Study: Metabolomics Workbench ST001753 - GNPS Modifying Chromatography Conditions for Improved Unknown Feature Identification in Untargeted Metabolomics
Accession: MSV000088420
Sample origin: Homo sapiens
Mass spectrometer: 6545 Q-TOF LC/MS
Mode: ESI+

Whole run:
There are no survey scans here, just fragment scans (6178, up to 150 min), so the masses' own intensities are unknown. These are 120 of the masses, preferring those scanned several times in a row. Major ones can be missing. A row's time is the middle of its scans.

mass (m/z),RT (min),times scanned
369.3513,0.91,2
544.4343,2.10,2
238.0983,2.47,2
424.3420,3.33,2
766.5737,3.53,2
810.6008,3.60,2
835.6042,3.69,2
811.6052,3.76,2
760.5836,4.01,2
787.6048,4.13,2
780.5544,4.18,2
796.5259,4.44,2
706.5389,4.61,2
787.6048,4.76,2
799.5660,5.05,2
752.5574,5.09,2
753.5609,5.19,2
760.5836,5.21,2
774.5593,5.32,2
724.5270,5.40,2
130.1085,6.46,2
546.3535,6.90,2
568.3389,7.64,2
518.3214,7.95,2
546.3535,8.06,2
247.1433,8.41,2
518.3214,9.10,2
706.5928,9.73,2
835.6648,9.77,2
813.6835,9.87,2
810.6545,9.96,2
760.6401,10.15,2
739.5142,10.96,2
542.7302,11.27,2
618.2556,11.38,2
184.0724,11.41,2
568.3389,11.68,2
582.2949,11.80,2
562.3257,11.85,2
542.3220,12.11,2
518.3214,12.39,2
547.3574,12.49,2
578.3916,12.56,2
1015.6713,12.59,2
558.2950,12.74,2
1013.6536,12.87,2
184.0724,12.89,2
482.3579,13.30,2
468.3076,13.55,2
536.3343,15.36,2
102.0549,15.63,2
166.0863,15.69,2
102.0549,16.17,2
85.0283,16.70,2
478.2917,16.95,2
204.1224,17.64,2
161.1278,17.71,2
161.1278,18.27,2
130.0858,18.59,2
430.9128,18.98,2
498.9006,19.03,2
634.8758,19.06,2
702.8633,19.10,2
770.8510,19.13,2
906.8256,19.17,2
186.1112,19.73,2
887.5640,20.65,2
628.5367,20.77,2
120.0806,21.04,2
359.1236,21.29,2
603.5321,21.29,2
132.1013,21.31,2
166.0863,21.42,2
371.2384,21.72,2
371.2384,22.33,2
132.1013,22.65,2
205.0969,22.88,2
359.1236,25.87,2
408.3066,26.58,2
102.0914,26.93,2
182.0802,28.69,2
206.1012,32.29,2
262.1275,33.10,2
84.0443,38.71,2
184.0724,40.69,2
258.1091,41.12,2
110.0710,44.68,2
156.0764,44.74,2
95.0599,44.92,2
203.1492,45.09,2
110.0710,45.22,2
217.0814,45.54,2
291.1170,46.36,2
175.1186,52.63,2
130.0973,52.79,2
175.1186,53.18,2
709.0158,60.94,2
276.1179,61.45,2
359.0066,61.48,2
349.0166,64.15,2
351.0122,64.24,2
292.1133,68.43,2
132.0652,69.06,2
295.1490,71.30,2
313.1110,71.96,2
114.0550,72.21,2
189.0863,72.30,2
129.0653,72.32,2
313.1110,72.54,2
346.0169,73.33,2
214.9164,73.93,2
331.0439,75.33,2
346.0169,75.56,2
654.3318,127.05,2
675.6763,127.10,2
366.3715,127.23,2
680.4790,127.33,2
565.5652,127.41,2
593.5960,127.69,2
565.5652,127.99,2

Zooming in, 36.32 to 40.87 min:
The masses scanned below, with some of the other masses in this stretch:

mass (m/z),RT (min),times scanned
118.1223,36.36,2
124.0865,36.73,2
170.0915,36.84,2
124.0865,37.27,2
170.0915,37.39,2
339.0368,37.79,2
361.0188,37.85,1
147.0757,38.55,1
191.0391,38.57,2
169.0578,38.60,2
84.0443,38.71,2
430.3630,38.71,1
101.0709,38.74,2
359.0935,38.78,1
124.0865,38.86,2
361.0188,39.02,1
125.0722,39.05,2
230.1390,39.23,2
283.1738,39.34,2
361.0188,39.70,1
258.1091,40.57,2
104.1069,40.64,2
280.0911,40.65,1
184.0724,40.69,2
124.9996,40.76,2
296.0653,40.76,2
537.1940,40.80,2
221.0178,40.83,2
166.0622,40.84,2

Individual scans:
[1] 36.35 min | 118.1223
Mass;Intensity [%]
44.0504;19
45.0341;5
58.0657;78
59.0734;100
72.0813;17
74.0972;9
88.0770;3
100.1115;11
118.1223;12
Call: Ion formula C6H16NO+; adduct and structure open. Likely class: Organonitrogen compounds.
Peak assignments: 44.0504 C2H6N+; 45.0341 C2H5O+; 58.0657 C3H8N+; 72.0813 C4H10N+; 74.0972 C4H12N+; 100.1115 C6H14N+; 118.1223 C6H16NO+ (precursor)

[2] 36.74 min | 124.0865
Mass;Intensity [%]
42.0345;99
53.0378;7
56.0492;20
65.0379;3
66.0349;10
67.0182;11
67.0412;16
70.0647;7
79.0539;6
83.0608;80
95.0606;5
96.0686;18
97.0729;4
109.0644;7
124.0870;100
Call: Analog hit: 2,3,5-Trimethylpyrazine | Cc1cnc(C)c(C)n1 | [M+H]+ | delta +0.9952 | +N -CH. 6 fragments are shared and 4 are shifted. Ion C6H10N3+, neutral C6H9N3. The formula is firmer than the structure.
Peak assignments: 42.0345 C2H4N+; 53.0378 C4H5+; 56.0492 C3H6N+; 83.0608 C4H7N2+; 95.0606 C5H7N2+; 124.0870 C6H10N3+ (precursor)

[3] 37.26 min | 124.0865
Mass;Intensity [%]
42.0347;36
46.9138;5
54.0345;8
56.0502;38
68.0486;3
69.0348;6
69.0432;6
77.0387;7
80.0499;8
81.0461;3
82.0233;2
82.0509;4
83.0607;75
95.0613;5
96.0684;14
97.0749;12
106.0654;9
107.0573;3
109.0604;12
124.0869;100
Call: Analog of 2,3,5-Trimethylpyrazine (Cc1cnc(C)c(C)n1); mass difference +0.9952, +N -CH. (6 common, 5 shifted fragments) Formula C6H9N3, [M+H]+. The link is tentative.
Peak assignments: 42.0347 C2H4N+; 54.0345 C3H4N+; 56.0502 C3H6N+; 80.0499 C5H6N+; 83.0607 C4H7N2+; 97.0749 C5H9N2+; 124.0869 C6H10N3+ (precursor)

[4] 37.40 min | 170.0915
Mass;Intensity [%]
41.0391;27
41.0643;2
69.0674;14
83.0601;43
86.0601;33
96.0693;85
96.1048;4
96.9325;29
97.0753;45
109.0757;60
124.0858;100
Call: Ion C7H12N3O2+, likely [M+H]+ of C7H11N3O2; structure open. Likely class: Carboxylic acids and derivatives.
Structure candidates for C7H11N3O2 [M+H]+, most likely first: 0.38 1-Methyl-L-histidine, Cn1cnc(CC(N)C(=O)O)c1; 0.29 3-methylhistidine, Cn1cncc1CC(N)C(=O)O; 0.33 other
Peak assignments: 41.0391 C3H5+; 83.0601 C4H7N2+; 86.0601 C4H8NO+; 97.0753 C5H9N2+; 109.0757 C6H9N2+; 124.0858 C6H10N3+

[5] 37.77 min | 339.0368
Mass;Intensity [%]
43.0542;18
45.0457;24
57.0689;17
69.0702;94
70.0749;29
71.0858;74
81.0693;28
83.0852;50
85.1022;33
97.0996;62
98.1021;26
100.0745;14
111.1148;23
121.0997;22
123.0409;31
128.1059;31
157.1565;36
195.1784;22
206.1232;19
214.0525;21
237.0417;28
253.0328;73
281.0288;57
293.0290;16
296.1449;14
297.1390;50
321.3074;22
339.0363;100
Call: Low-mass fragments fit 83.0852 C6H11+, 81.0693 C6H9+, 71.0858 C5H11+, 69.0702 C5H9+, 57.0689 C4H9+, 43.0542 C3H7+.

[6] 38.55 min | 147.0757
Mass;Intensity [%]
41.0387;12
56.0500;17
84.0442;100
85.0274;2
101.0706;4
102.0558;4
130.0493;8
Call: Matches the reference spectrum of Glutamine. Formula C5H10N2O3, ion [M+H]+, structure C(=N)(O)CCC(N)C(=O)O. No standard was run, so an isomer is possible. Belongs to Organic acids and derivatives / Carboxylic acids and derivatives.
Peak assignments: 41.0387 C3H5+; 56.0500 C3H6N+; 84.0442 C4H6NO+; 85.0274 C4H5O2+; 130.0493 C5H8NO3+

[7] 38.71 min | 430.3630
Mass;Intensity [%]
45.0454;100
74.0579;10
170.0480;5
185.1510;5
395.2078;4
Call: Candidate ion formulas, none certain: C23H48N3O4+ 0.09.

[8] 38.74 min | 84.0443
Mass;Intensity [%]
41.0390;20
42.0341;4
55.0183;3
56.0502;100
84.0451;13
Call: Ion formula C4H6NO+; adduct and structure open.
Peak assignments: 41.0390 C3H5+; 56.0502 C3H6N+; 84.0451 C4H6NO+ (precursor)

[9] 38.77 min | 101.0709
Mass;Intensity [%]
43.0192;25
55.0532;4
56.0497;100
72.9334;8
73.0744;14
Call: Ion formula C4H9N2O+; adduct and structure open.
Peak assignments: 56.0497 C3H6N+

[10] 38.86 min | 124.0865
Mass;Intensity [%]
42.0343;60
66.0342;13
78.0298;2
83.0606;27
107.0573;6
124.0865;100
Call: Ion formula C6H10N3+; adduct and structure open.
Peak assignments: 42.0343 C2H4N+; 66.0342 C4H4N+; 83.0606 C4H7N2+; 124.0865 C6H10N3+ (precursor)

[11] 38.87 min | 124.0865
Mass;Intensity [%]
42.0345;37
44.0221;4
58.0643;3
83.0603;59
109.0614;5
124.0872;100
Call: Ion formula C6H10N3+; adduct and structure open.
Peak assignments: 42.0345 C2H4N+; 58.0643 C3H8N+; 83.0603 C4H7N2+; 124.0872 C6H10N3+ (precursor)

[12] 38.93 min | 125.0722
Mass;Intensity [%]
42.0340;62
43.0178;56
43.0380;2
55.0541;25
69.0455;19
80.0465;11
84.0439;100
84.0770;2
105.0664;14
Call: Ion formula C6H9N2O+; adduct and structure open.
Peak assignments: 42.0340 C2H4N+; 43.0178 C2H3O+; 55.0541 C4H7+; 69.0455 C3H5N2+; 84.0439 C4H6NO+

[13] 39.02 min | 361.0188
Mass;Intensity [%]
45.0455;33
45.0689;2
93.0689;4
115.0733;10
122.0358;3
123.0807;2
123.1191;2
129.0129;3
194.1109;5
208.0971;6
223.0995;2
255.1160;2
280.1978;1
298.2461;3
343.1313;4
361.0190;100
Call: Low-mass fragments fit 93.0689 C7H9+, 45.0689 C3H9+.

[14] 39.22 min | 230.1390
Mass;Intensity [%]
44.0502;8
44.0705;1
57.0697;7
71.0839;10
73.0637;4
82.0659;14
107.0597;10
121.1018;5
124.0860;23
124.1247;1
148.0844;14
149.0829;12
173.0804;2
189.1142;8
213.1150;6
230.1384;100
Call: Ion formula C12H16N5+; adduct and structure open. Likely class: Diazines.
Peak assignments: 44.0502 C2H6N+; 57.0697 C4H9+; 82.0659 C5H8N+; 107.0597 C6H7N2+; 121.1018 C9H13+; 124.0860 C6H10N3+; 189.1142 C10H13N4+; 230.1384 C12H16N5+ (precursor)

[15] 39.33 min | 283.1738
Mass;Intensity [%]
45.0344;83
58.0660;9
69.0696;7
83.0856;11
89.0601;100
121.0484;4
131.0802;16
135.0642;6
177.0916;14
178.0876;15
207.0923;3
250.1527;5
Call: C12H26O7, seen as [M+H]+; assigned to Hexaethylene glycol, OCCOCCOCCOCCOCCOCCO. Likely class: Organooxygen compounds.
Structure candidates for C12H26O7 [M+H]+, most likely first: 0.92 Hexaethylene glycol, OCCOCCOCCOCCOCCOCCO; 0.08 other
Peak assignments: 45.0344 C2H5O+; 69.0696 C5H9+; 83.0856 C6H11+; 89.0601 C4H9O2+; 121.0484 C4H9O4+; 135.0642 C5H11O4+

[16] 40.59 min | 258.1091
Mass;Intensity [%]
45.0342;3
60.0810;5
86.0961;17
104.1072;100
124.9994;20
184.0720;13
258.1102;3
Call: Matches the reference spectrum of Glycero-3-phosphocholine. Formula C8H20NO6P, ion [M+H]+, structure C[N+](C)(C)CCOP(=O)([O-])OCC(O)CO. No standard was run, so an isomer is possible. Compound class: Glycerophospholipids.
Peak assignments: 45.0342 C2H5O+; 60.0810 C3H10N+; 86.0961 C5H12N+; 104.1072 C5H14NO+; 124.9994 C2H6O4P+; 184.0720 C5H15NO4P+; 258.1102 C8H21NO6P+ (precursor)

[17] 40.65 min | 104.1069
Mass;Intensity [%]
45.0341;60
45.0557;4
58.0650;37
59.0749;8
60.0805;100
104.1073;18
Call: Ion formula C5H14NO+; adduct and structure open. Likely class: Organonitrogen compounds. Possibly formed in the source.
Peak assignments: 45.0341 C2H5O+; 58.0650 C3H8N+; 60.0805 C3H10N+; 104.1073 C5H14NO+ (precursor)

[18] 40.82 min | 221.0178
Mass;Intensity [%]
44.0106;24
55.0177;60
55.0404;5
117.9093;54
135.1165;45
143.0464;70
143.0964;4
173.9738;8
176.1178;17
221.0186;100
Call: Low-mass fragments fit 55.0177 C3H3O+.

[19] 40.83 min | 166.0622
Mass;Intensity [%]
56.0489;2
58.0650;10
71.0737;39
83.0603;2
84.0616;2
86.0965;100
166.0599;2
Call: Ion formula C5H13NO3P+; adduct and structure open. Another ion of the same compound would help confirm this.
Peak assignments: 58.0650 C3H8N+; 86.0965 C5H12N+

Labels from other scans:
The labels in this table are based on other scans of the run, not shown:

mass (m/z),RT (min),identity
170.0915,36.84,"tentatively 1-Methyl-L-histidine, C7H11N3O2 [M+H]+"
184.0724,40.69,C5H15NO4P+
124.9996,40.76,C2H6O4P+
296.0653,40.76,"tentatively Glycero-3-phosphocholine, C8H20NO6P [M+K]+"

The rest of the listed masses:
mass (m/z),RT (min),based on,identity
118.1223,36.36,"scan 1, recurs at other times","C6H16NO+ (perhaps background, or a peak's tail)"
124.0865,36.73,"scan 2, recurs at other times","probably C6H9N3 [M+H]+ (perhaps background, or a peak's tail)"
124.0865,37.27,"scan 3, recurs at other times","probably C6H9N3 [M+H]+ (perhaps background, or a peak's tail)"
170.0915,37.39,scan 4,probably C7H11N3O2 [M+H]+
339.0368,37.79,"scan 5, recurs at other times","unknown (perhaps background, or a peak's tail)"
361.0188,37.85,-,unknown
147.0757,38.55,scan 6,"putatively Glutamine, C5H10N2O3 [M+H]+"
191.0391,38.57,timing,probably [M+2Na-H]+ of the molecule that gives 147.0757 (putatively Glutamine)
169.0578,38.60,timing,probably [M+Na]+ of the molecule that gives 147.0757 (putatively Glutamine)
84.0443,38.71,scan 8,C4H6NO+
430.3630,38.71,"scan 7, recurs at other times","unknown (perhaps background, or a peak's tail)"
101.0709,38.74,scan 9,C4H9N2O+
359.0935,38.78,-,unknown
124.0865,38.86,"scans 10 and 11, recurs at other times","C6H10N3+ (perhaps background, or a peak's tail)"
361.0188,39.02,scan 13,unknown
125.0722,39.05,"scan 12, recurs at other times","C6H9N2O+ (perhaps background, or a peak's tail)"
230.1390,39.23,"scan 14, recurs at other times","C12H16N5+ (perhaps background, or a peak's tail)"
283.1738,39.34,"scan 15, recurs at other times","Hexaethylene glycol, C12H26O7 [M+H]+, usually a lab contaminant (perhaps background, or a peak's tail)"
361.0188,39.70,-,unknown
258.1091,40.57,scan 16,"putatively Glycero-3-phosphocholine, C8H20NO6P [M+H]+"
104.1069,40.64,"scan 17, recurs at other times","C5H14NO+ (perhaps background, or a peak's tail)"
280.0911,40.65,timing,probably [M+Na]+ of the molecule that gives 258.1091 (putatively Glycero-3-phosphocholine)
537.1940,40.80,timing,probably [2M+Na]+ of the molecule that gives 296.0653 (tentatively Glycero-3-phosphocholine)
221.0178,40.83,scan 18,unknown
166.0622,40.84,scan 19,probably C5H13NO3P+

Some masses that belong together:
- At 38.55 min, 3 masses probably come from one molecule, putatively Glutamine (C5H10N2O3): 147.0757 [M+H]+, 169.0578 [M+Na]+ and 191.0391 [M+2Na-H]+.
- At 40.57 min, 2 masses probably come from one molecule, putatively Glycero-3-phosphocholine (C8H20NO6P): 258.1091 [M+H]+ and 280.0911 [M+Na]+.
- At 40.76 min, 2 masses probably come from one molecule, tentatively Glycero-3-phosphocholine (C8H20NO6P): 296.0653 [M+K]+ and 537.1940 [2M+Na]+.